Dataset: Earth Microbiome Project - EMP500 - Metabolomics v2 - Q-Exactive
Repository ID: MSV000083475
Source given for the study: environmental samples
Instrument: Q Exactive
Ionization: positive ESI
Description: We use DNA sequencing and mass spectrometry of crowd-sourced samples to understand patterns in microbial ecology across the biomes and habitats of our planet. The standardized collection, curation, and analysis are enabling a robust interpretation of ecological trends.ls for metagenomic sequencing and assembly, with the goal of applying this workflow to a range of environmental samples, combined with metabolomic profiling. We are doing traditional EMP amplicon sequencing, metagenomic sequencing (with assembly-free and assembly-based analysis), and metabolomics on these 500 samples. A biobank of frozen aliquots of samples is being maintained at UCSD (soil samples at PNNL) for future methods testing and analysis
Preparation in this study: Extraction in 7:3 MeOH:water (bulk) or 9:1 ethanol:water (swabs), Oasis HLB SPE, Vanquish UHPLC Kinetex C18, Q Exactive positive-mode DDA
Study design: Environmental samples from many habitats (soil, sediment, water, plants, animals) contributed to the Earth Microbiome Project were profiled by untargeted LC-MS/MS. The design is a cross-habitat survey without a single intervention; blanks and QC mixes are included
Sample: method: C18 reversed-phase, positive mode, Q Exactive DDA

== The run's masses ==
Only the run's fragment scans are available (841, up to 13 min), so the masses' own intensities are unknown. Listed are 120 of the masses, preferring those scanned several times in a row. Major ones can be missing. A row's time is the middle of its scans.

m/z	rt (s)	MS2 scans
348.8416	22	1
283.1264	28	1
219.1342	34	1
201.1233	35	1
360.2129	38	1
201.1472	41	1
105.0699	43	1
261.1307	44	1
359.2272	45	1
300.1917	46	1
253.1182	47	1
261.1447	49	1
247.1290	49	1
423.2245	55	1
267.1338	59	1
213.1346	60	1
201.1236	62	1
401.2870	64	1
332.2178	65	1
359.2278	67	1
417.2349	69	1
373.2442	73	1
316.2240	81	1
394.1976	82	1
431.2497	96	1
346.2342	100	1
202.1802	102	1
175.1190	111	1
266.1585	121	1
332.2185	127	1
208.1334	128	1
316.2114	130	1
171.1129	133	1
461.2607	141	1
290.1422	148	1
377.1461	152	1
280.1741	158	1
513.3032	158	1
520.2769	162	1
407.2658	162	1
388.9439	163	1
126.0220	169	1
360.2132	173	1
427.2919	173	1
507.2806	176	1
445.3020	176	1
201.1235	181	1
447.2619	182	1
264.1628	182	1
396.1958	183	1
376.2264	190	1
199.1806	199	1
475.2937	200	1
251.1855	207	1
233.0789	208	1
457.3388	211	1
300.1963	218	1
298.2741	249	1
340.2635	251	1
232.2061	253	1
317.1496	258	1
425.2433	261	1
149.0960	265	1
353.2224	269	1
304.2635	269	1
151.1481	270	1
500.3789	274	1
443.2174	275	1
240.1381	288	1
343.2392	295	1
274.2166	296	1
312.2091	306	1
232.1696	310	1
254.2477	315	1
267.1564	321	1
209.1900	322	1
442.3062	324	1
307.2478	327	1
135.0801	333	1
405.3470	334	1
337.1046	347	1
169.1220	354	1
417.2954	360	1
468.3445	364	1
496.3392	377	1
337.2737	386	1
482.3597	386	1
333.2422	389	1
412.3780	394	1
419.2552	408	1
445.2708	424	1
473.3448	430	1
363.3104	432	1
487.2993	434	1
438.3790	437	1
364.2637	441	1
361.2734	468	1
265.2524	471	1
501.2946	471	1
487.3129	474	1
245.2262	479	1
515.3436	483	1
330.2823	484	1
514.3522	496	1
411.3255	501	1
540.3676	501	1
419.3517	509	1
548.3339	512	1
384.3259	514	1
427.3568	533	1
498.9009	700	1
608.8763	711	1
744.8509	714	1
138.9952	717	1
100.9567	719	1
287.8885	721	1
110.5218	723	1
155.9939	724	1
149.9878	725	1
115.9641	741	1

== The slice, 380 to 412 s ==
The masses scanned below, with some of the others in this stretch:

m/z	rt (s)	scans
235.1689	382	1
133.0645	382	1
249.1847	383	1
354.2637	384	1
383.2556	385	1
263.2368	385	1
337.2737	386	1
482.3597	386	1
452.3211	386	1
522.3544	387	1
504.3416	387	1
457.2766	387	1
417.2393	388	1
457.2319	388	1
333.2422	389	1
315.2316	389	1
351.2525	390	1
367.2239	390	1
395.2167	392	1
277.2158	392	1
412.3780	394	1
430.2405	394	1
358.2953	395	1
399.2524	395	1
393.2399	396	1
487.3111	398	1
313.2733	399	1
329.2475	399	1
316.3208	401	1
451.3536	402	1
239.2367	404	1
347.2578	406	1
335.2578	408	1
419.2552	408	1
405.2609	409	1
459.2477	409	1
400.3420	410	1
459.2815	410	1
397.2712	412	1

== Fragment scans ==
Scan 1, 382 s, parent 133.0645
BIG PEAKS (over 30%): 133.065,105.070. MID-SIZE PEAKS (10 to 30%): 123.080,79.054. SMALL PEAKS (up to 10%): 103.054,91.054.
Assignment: Composition C9H9O+; not identified further. Likely class: Benzene and substituted derivatives.
Peak assignments:
  m/z 133.065 C9H9O+ precursor
  m/z 105.070 C8H9+ loss of CO
  m/z 103.054 C8H7+ loss of CH2O
  m/z 91.054 C7H7+ loss of C2H2O
  m/z 79.054 C6H7+ loss of C3H2O

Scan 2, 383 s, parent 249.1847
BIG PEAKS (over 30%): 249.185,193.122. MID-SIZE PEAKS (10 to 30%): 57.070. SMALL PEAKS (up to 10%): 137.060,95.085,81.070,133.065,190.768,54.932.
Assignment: Composition C16H25O2+; not identified further.
Peak assignments:
  m/z 249.185 C16H25O2+ precursor
  m/z 193.122 C12H17O2+ loss of C4H8
  m/z 137.060 C8H9O2+
  m/z 133.065 C9H9O+
  m/z 95.085 C7H11+
  m/z 81.070 C6H9+
  m/z 57.070 C4H9+

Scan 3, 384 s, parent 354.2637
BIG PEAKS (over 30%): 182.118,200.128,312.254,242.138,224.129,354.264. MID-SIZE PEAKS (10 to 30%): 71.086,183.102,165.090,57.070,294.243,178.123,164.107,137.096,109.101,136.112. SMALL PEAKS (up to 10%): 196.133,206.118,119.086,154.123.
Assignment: Composition C20H36NO4+; not identified further.
Peak assignments:
  m/z 354.264 C20H36NO4+ precursor
  m/z 312.254 C18H34NO3+ loss of C2H2O
  m/z 294.243 C18H32NO2+ loss of C2H4O2
  m/z 242.138 C12H20NO4+
  m/z 224.129 C12H18NO3+
  m/z 200.128 C10H18NO3+
  m/z 196.133 C11H18NO2+
  m/z 183.102 C10H15O3+
  m/z 182.118 C10H16NO2+
  m/z 178.123 C11H16NO+
  m/z 165.090 C10H13O2+
  m/z 164.107 C10H14NO+
  m/z 154.123 C9H16NO+
  m/z 137.096 C9H13O+
  m/z 136.112 C9H14N+
  m/z 119.086 C9H11+
  m/z 109.101 C8H13+
  m/z 71.086 C5H11+
  m/z 57.070 C4H9+

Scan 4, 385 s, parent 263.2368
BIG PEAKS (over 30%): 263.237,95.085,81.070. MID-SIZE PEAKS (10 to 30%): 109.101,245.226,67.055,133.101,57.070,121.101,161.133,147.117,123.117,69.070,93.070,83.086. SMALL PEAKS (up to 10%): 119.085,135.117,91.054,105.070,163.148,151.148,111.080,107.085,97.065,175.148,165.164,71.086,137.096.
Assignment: Composition C18H31O+; not identified further. Likely class: Fatty Acyls.
Peak assignments:
  m/z 263.237 C18H31O+ precursor
  m/z 245.226 C18H29+ loss of H2O
  m/z 175.148 C13H19+ loss of C5H12O
  m/z 165.164 C12H21+ loss of C6H10O
  m/z 163.148 C12H19+
  m/z 161.133 C12H17+
  m/z 151.148 C11H19+
  m/z 147.117 C11H15+
  m/z 137.096 C9H13O+
  m/z 135.117 C10H15+
  m/z 133.101 C10H13+
  m/z 123.117 C9H15+
  m/z 121.101 C9H13+
  m/z 119.085 C9H11+
  m/z 111.080 C7H11O+
  m/z 109.101 C8H13+
  m/z 107.085 C8H11+
  m/z 105.070 C8H9+
  m/z 97.065 C6H9O+
  m/z 95.085 C7H11+
  m/z 93.070 C7H9+
  m/z 91.054 C7H7+
  m/z 83.086 C6H11+
  m/z 81.070 C6H9+
  m/z 71.086 C5H11+
  m/z 69.070 C5H9+
  m/z 67.055 C5H7+
  m/z 57.070 C4H9+

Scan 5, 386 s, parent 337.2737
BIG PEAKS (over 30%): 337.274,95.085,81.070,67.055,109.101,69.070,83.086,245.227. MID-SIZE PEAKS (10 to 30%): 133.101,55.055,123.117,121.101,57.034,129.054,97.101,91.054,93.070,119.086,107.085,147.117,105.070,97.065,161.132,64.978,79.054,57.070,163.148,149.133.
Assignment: Composition C21H37O3+; not identified further.
Peak assignments:
  m/z 337.274 C21H37O3+ precursor
  m/z 245.227 C18H29+ loss of C3H8O3
  m/z 163.148 C12H19+
  m/z 161.132 C12H17+
  m/z 149.133 C11H17+
  m/z 147.117 C11H15+
  m/z 133.101 C10H13+
  m/z 129.054 C6H9O3+
  m/z 123.117 C9H15+
  m/z 121.101 C9H13+
  m/z 119.086 C9H11+
  m/z 109.101 C8H13+
  m/z 107.085 C8H11+
  m/z 105.070 C8H9+
  m/z 97.101 C7H13+
  m/z 97.065 C6H9O+
  m/z 95.085 C7H11+
  m/z 93.070 C7H9+
  m/z 91.054 C7H7+
  m/z 83.086 C6H11+
  m/z 81.070 C6H9+
  m/z 79.054 C6H7+
  m/z 69.070 C5H9+
  m/z 67.055 C5H7+
  m/z 57.070 C4H9+
  m/z 57.034 C3H5O+
  m/z 55.055 C4H7+

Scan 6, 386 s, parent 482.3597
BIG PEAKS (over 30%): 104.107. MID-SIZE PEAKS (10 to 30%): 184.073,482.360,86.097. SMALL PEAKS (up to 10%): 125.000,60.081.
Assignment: LPC O-16:0, C24H52NO6P, [M+H]+ (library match). Branching and the place of the chain on the backbone are not determined. Class: ether lysophosphatidylcholine.
Peak assignments:
  m/z 482.360 C24H53NO6P+ precursor
  m/z 184.073 C5H15NO4P+
  m/z 125.000 C2H6O4P+
  m/z 104.107 C5H14NO+
  m/z 86.097 C5H12N+
  m/z 60.081 C3H10N+

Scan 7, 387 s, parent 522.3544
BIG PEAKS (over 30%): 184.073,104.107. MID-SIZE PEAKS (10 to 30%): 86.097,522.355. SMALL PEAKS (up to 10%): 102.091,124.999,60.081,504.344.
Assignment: Level 3: LPC 18:1 | C26H52NO7P | [M+H]+.
Peak assignments:
  m/z 522.355 C26H53NO7P+ precursor
  m/z 504.344 C26H51NO6P+ loss of H2O
  m/z 184.073 C5H15NO4P+
  m/z 124.999 C2H6O4P+
  m/z 104.107 C5H14NO+
  m/z 102.091 C5H12NO+
  m/z 86.097 C5H12N+
  m/z 60.081 C3H10N+

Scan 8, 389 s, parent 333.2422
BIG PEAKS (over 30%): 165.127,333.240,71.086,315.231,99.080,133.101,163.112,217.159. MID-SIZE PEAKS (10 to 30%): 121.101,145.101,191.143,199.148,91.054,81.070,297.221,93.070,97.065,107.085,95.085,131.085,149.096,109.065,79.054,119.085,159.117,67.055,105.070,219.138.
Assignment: Composition C21H33O3+; not identified further.
Peak assignments:
  m/z 333.240 C21H33O3+ precursor
  m/z 315.231 C21H31O2+ loss of H2O
  m/z 297.221 C21H29O+ loss of 2 H2O
  m/z 219.138 C14H19O2+
  m/z 217.159 C15H21O+
  m/z 199.148 C15H19+
  m/z 191.143 C13H19O+
  m/z 165.127 C11H17O+
  m/z 163.112 C11H15O+
  m/z 159.117 C12H15+
  m/z 149.096 C10H13O+
  m/z 145.101 C11H13+
  m/z 133.101 C10H13+
  m/z 131.085 C10H11+
  m/z 121.101 C9H13+
  m/z 119.085 C9H11+
  m/z 109.065 C7H9O+
  m/z 107.085 C8H11+
  m/z 105.070 C8H9+
  m/z 99.080 C6H11O+
  m/z 97.065 C6H9O+
  m/z 95.085 C7H11+
  m/z 93.070 C7H9+
  m/z 91.054 C7H7+
  m/z 81.070 C6H9+
  m/z 79.054 C6H7+
  m/z 71.086 C5H11+
  m/z 67.055 C5H7+

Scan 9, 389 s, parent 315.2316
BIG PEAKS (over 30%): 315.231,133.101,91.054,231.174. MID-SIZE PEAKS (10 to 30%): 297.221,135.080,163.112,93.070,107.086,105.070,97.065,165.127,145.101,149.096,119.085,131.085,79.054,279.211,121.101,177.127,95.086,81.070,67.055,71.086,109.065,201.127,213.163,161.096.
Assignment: Composition C21H31O2+; not identified further.
Peak assignments:
  m/z 315.231 C21H31O2+ precursor
  m/z 297.221 C21H29O+ loss of H2O
  m/z 279.211 C21H27+ loss of 2 H2O
  m/z 231.174 C16H23O+ loss of C5H8O
  m/z 213.163 C16H21+
  m/z 201.127 C14H17O+
  m/z 177.127 C12H17O+
  m/z 165.127 C11H17O+
  m/z 163.112 C11H15O+
  m/z 161.096 C11H13O+
  m/z 149.096 C10H13O+
  m/z 145.101 C11H13+
  m/z 135.080 C9H11O+
  m/z 133.101 C10H13+
  m/z 131.085 C10H11+
  m/z 121.101 C9H13+
  m/z 119.085 C9H11+
  m/z 109.065 C7H9O+
  m/z 107.086 C8H11+
  m/z 105.070 C8H9+
  m/z 97.065 C6H9O+
  m/z 95.086 C7H11+
  m/z 93.070 C7H9+
  m/z 91.054 C7H7+
  m/z 81.070 C6H9+
  m/z 79.054 C6H7+
  m/z 71.086 C5H11+
  m/z 67.055 C5H7+

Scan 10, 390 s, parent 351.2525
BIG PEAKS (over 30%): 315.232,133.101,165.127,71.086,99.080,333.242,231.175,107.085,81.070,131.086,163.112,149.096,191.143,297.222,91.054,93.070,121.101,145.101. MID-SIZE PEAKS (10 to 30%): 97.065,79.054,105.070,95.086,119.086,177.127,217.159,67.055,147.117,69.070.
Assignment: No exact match. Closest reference: Oxandrolone, CC12COC(=O)CC1CCC1C2CCC2(C)C1CCC2(C)O ([M+H]+ 307.2268), shifted by +44.0262 (+C2H4O). That gives C21H34O4 ([M+H]+). The formula is firmer than the structure.
Peak assignments:
  m/z 333.242 C21H33O3+ loss of H2O
  m/z 315.232 C21H31O2+ loss of 2 H2O
  m/z 297.222 C21H29O+ loss of 3 H2O
  m/z 231.175 C16H23O+
  m/z 217.159 C15H21O+
  m/z 191.143 C13H19O+
  m/z 177.127 C12H17O+
  m/z 165.127 C11H17O+
  m/z 163.112 C11H15O+
  m/z 149.096 C10H13O+
  m/z 147.117 C11H15+
  m/z 145.101 C11H13+
  m/z 133.101 C10H13+
  m/z 131.086 C10H11+
  m/z 121.101 C9H13+
  m/z 119.086 C9H11+
  m/z 107.085 C8H11+
  m/z 105.070 C8H9+
  m/z 99.080 C6H11O+
  m/z 97.065 C6H9O+
  m/z 95.086 C7H11+
  m/z 93.070 C7H9+
  m/z 91.054 C7H7+
  m/z 81.070 C6H9+
  m/z 79.054 C6H7+
  m/z 69.070 C5H9+
  m/z 67.055 C5H7+

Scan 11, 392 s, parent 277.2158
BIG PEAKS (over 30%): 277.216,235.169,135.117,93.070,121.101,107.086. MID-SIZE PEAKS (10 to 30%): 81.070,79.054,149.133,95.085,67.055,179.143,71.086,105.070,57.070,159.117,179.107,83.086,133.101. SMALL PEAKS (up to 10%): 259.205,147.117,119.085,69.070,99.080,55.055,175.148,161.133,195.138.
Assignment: Composition C18H29O2+; not identified further.
Peak assignments:
  m/z 277.216 C18H29O2+ precursor
  m/z 259.205 C18H27O+ loss of H2O
  m/z 235.169 C15H23O2+ loss of C3H6
  m/z 195.138 C12H19O2+ loss of C6H10
  m/z 179.143 C12H19O+ loss of C6H10O
  m/z 179.107 C11H15O2+ loss of C7H14
  m/z 175.148 C13H19+
  m/z 161.133 C12H17+
  m/z 159.117 C12H15+
  m/z 149.133 C11H17+
  m/z 147.117 C11H15+
  m/z 135.117 C10H15+
  m/z 133.101 C10H13+
  m/z 121.101 C9H13+
  m/z 119.085 C9H11+
  m/z 107.086 C8H11+
  m/z 105.070 C8H9+
  m/z 99.080 C6H11O+
  m/z 95.085 C7H11+
  m/z 93.070 C7H9+
  m/z 83.086 C6H11+
  m/z 81.070 C6H9+
  m/z 79.054 C6H7+
  m/z 71.086 C5H11+
  m/z 69.070 C5H9+
  m/z 67.055 C5H7+
  m/z 57.070 C4H9+
  m/z 55.055 C4H7+

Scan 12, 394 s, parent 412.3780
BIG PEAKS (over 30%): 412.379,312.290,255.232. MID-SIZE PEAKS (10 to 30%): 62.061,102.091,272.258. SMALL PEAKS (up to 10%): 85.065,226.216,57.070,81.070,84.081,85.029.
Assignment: C25H50NO3+; most likely C25H49NO3 as [M+H]+. No structure assigned. Likely class: Fatty Acyls.
Ranked candidates for C25H49NO3 [M+H]+:
  CCCCCCCCCCCCCC(=O)OCCN1C(C)(C)CC(O)CC1(C)C (in silico): 0.18
  not listed: 0.82
Peak assignments:
  m/z 412.379 C25H50NO3+ precursor
  m/z 312.290 C19H38NO2+
  m/z 272.258 C16H34NO2+
  m/z 255.232 C16H31O2+
  m/z 226.216 C14H28NO+
  m/z 102.091 C5H12NO+
  m/z 85.065 C5H9O+
  m/z 85.029 C4H5O2+
  m/z 84.081 C5H10N+
  m/z 81.070 C6H9+
  m/z 62.061 C2H8NO+
  m/z 57.070 C4H9+

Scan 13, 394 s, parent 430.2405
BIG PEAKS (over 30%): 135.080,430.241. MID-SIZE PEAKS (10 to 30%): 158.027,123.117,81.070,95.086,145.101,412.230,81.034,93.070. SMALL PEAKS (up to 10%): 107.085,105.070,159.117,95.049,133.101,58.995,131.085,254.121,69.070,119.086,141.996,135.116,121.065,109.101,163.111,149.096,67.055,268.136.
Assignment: Level 4: C25H36NO3S+.
Peak assignments:
  m/z 430.241 C25H36NO3S+ precursor
  m/z 412.230 C25H34NO2S+ loss of H2O
  m/z 268.136 C14H22NO2S+
  m/z 254.121 C13H20NO2S+
  m/z 163.111 C11H15O+
  m/z 159.117 C12H15+
  m/z 158.027 C6H8NO2S+
  m/z 149.096 C10H13O+
  m/z 145.101 C11H13+
  m/z 141.996 C5H4NO2S+
  m/z 135.116 C10H15+
  m/z 135.080 C9H11O+
  m/z 133.101 C10H13+
  m/z 131.085 C10H11+
  m/z 123.117 C9H15+
  m/z 121.065 C8H9O+
  m/z 119.086 C9H11+
  m/z 109.101 C8H13+
  m/z 107.085 C8H11+
  m/z 105.070 C8H9+
  m/z 95.086 C7H11+
  m/z 95.049 C6H7O+
  m/z 93.070 C7H9+
  m/z 81.070 C6H9+
  m/z 81.034 C5H5O+
  m/z 69.070 C5H9+
  m/z 67.055 C5H7+
  m/z 58.995 C2H3S+

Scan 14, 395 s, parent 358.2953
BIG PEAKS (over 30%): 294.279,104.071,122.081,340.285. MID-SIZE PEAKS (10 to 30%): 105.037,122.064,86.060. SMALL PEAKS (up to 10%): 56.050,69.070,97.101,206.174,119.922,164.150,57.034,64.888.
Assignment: Composition C20H40NO4+; not identified further.
Peak assignments:
  m/z 340.285 C20H38NO3+ loss of H2O
  m/z 294.279 C19H36NO+ loss of CH2O2 + H2O
  m/z 206.174 C10H24NO3+
  m/z 122.081 C4H12NO3+
  m/z 104.071 C4H10NO2+
  m/z 97.101 C7H13+
  m/z 86.060 C4H8NO+
  m/z 69.070 C5H9+
  m/z 57.034 C3H5O+
  m/z 56.050 C3H6N+

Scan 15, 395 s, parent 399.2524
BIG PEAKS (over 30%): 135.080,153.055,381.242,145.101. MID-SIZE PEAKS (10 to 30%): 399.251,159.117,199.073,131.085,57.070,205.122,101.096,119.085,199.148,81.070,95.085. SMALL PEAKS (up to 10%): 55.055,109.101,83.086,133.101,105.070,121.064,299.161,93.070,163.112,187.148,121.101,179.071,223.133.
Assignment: C25H35O4+; most likely C25H34O4 as [M+H]+. No structure assigned. Likely class: Prenol lipids.
Peak assignments:
  m/z 399.251 C25H35O4+ precursor
  m/z 381.242 C25H33O3+ loss of H2O
  m/z 223.133 C13H19O3+
  m/z 205.122 C13H17O2+
  m/z 199.148 C15H19+
  m/z 187.148 C14H19+
  m/z 179.071 C10H11O3+
  m/z 163.112 C11H15O+
  m/z 159.117 C12H15+
  m/z 153.055 C8H9O3+
  m/z 145.101 C11H13+
  m/z 135.080 C9H11O+
  m/z 133.101 C10H13+
  m/z 131.085 C10H11+
  m/z 121.101 C9H13+
  m/z 121.064 C8H9O+
  m/z 119.085 C9H11+
  m/z 109.101 C8H13+
  m/z 105.070 C8H9+
  m/z 101.096 C6H13O+
  m/z 95.085 C7H11+
  m/z 93.070 C7H9+
  m/z 83.086 C6H11+
  m/z 81.070 C6H9+
  m/z 57.070 C4H9+
  m/z 55.055 C4H7+

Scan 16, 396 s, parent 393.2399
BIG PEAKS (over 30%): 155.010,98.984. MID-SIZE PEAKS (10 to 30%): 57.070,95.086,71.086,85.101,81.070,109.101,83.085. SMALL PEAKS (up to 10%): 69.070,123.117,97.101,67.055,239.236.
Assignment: Composition C19H38O6P+; not identified further. Likely class: Glycerophospholipids.
Peak assignments:
  m/z 239.236 C16H31O+
  m/z 155.010 C3H8O5P+
  m/z 123.117 C9H15+
  m/z 109.101 C8H13+
  m/z 98.984 H4O4P+
  m/z 97.101 C7H13+
  m/z 95.086 C7H11+
  m/z 85.101 C6H13+
  m/z 83.085 C6H11+
  m/z 81.070 C6H9+
  m/z 71.086 C5H11+
  m/z 69.070 C5H9+
  m/z 67.055 C5H7+
  m/z 57.070 C4H9+

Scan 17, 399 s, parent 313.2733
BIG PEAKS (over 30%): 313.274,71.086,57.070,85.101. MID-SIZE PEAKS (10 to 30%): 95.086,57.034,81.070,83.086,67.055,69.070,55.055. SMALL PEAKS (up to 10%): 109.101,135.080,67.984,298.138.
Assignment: Composition C19H37O3+; not identified further. Likely class: Glycerolipids.
Peak assignments:
  m/z 313.274 C19H37O3+ precursor
  m/z 135.080 C9H11O+
  m/z 109.101 C8H13+
  m/z 95.086 C7H11+
  m/z 85.101 C6H13+
  m/z 83.086 C6H11+
  m/z 81.070 C6H9+
  m/z 71.086 C5H11+
  m/z 69.070 C5H9+
  m/z 67.055 C5H7+
  m/z 57.070 C4H9+
  m/z 57.034 C3H5O+
  m/z 55.055 C4H7+

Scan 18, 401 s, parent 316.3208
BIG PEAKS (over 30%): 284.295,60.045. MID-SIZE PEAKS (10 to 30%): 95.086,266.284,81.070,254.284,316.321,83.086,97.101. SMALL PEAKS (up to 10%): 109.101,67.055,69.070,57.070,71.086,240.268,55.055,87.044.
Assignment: C19H42NO2+; most likely C19H41NO2 as [M+H]+. No structure assigned.
Peak assignments:
  m/z 316.321 C19H42NO2+ precursor
  m/z 284.295 C18H38NO+ loss of CH4O
  m/z 266.284 C18H36N+
  m/z 254.284 C17H36N+ loss of C2H6O2
  m/z 240.268 C16H34N+ loss of C3H8O2
  m/z 109.101 C8H13+
  m/z 97.101 C7H13+
  m/z 95.086 C7H11+
  m/z 87.044 C4H7O2+
  m/z 83.086 C6H11+
  m/z 81.070 C6H9+
  m/z 71.086 C5H11+
  m/z 69.070 C5H9+
  m/z 67.055 C5H7+
  m/z 60.045 C2H6NO+
  m/z 57.070 C4H9+
  m/z 55.055 C4H7+

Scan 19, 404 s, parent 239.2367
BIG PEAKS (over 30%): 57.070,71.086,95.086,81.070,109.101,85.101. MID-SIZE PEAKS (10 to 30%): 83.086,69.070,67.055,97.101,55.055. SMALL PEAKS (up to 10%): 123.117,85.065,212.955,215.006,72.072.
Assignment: Composition C16H31O+; not identified further. Likely class: Fatty Acyls.
Peak assignments:
  m/z 123.117 C9H15+
  m/z 109.101 C8H13+
  m/z 97.101 C7H13+
  m/z 95.086 C7H11+
  m/z 85.101 C6H13+
  m/z 85.065 C5H9O+
  m/z 83.086 C6H11+
  m/z 81.070 C6H9+
  m/z 71.086 C5H11+
  m/z 69.070 C5H9+
  m/z 67.055 C5H7+
  m/z 57.070 C4H9+
  m/z 55.055 C4H7+

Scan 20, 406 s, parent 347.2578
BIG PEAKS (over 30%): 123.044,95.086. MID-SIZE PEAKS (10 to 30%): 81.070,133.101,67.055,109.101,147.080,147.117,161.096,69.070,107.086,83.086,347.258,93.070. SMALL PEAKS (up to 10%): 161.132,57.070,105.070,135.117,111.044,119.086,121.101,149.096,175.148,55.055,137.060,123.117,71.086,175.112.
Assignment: Composition C22H35O3+; not identified further.
Peak assignments:
  m/z 347.258 C22H35O3+ precursor
  m/z 175.148 C13H19+
  m/z 175.112 C12H15O+
  m/z 161.132 C12H17+
  m/z 161.096 C11H13O+
  m/z 149.096 C10H13O+
  m/z 147.117 C11H15+
  m/z 147.080 C10H11O+
  m/z 137.060 C8H9O2+
  m/z 135.117 C10H15+
  m/z 133.101 C10H13+
  m/z 123.117 C9H15+
  m/z 123.044 C7H7O2+
  m/z 121.101 C9H13+
  m/z 119.086 C9H11+
  m/z 111.044 C6H7O2+
  m/z 109.101 C8H13+
  m/z 107.086 C8H11+
  m/z 105.070 C8H9+
  m/z 95.086 C7H11+
  m/z 93.070 C7H9+
  m/z 83.086 C6H11+
  m/z 81.070 C6H9+
  m/z 71.086 C5H11+
  m/z 69.070 C5H9+
  m/z 67.055 C5H7+
  m/z 57.070 C4H9+
  m/z 55.055 C4H7+

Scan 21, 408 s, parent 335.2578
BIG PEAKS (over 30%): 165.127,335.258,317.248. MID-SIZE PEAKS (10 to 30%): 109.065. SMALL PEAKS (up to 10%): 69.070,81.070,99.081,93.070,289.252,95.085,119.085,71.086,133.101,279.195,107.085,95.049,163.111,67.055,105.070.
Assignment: Composition C21H35O3+; not identified further.
Peak assignments:
  m/z 335.258 C21H35O3+ precursor
  m/z 317.248 C21H33O2+ loss of H2O
  m/z 289.252 C20H33O+ loss of CH2O2
  m/z 279.195 C17H27O3+ loss of C4H8
  m/z 165.127 C11H17O+
  m/z 163.111 C11H15O+
  m/z 133.101 C10H13+
  m/z 119.085 C9H11+
  m/z 109.065 C7H9O+
  m/z 107.085 C8H11+
  m/z 105.070 C8H9+
  m/z 99.081 C6H11O+
  m/z 95.085 C7H11+
  m/z 95.049 C6H7O+
  m/z 93.070 C7H9+
  m/z 81.070 C6H9+
  m/z 71.086 C5H11+
  m/z 69.070 C5H9+
  m/z 67.055 C5H7+

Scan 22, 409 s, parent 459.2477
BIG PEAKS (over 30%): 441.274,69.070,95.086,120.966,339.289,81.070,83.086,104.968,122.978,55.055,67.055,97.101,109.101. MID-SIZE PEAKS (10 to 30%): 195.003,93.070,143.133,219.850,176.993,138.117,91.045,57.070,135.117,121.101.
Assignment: Composition C21H41NaO7P+; not identified further. Likely class: Glycerophospholipids.
Peak assignments:
  m/z 195.003 C3H9NaO6P+
  m/z 176.993 C3H7NaO5P+
  m/z 135.117 C10H15+
  m/z 121.101 C9H13+
  m/z 109.101 C8H13+
  m/z 97.101 C7H13+
  m/z 95.086 C7H11+
  m/z 93.070 C7H9+
  m/z 83.086 C6H11+
  m/z 81.070 C6H9+
  m/z 69.070 C5H9+
  m/z 67.055 C5H7+
  m/z 57.070 C4H9+
  m/z 55.055 C4H7+

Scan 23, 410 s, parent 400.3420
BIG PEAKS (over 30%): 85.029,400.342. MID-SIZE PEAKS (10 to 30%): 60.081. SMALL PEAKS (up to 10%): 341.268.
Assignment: Composition C23H46NO4+; not identified further. Likely class: Fatty Acyls.
Peak assignments:
  m/z 400.342 C23H46NO4+ precursor
  m/z 341.268 C20H37O4+ loss of C3H9N
  m/z 85.029 C4H5O2+
  m/z 60.081 C3H10N+

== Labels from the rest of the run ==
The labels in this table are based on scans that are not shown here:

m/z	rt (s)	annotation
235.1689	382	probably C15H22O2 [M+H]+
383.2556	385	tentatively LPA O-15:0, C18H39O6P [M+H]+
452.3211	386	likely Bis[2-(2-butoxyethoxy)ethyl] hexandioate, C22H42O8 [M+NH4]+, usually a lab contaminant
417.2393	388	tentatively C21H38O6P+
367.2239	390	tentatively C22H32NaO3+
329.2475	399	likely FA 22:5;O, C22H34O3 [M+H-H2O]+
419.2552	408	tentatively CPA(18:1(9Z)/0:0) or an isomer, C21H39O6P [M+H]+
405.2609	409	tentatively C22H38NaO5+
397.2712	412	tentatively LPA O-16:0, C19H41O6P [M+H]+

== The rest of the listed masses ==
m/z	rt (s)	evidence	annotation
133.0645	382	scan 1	C9H9O+
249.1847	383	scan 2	C16H25O2+
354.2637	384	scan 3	C20H36NO4+
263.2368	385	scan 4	C18H31O+
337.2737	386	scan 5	C21H37O3+
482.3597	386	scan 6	putatively LPC O-16:0, C24H52NO6P [M+H]+
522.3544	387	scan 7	LPC 18:1, C26H52NO7P [M+H]+
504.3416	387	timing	probably [M+Na]+ of the molecule that gives 482.3597 (putatively LPC O-16:0)
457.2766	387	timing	probably [M+Na]+ of the molecule that gives 452.3211 (likely Bis[2-(2-butoxyethoxy)ethyl] hexandioate), usually a lab contaminant
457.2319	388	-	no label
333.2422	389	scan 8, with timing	probably [M+H-H2O]+ of the molecule that gives 351.2525 (C21H34O4)
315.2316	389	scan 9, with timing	probably [M+H-2H2O]+ of the molecule that gives 351.2525 (C21H34O4)
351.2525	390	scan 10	probably C21H34O4 [M+H]+
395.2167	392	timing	probably [M+2Na-H]+ of the molecule that gives 351.2525 (C21H34O4)
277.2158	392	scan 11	C18H29O2+
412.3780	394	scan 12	probably C25H49NO3 [M+H]+
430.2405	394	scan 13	C25H36NO3S+
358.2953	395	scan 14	C20H40NO4+
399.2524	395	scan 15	probably C25H34O4 [M+H]+
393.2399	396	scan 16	C19H38O6P+
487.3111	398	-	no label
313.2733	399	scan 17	C19H37O3+
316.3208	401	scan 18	probably C19H41NO2 [M+H]+
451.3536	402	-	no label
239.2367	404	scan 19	C16H31O+
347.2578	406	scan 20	C22H35O3+
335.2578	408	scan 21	C21H35O3+
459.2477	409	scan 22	C21H41NaO7P+
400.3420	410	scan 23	C23H46NO4+
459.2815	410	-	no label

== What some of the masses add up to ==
- At 386 s, 2 masses probably come from one molecule, putatively LPC O-16:0 (C24H52NO6P): 482.3597 [M+H]+ and 504.3416 [M+Na]+.
- At 386 s, 2 masses probably come from one molecule, likely Bis[2-(2-butoxyethoxy)ethyl] hexandioate (C22H42O8), usually a lab contaminant: 452.3211 [M+NH4]+ and 457.2766 [M+Na]+.
- At 390 s, 4 masses probably come from one molecule, C21H34O4: 351.2525 [M+H]+, 333.2422 [M+H-H2O]+, 315.2316 [M+H-2H2O]+ and 395.2167 [M+2Na-H]+.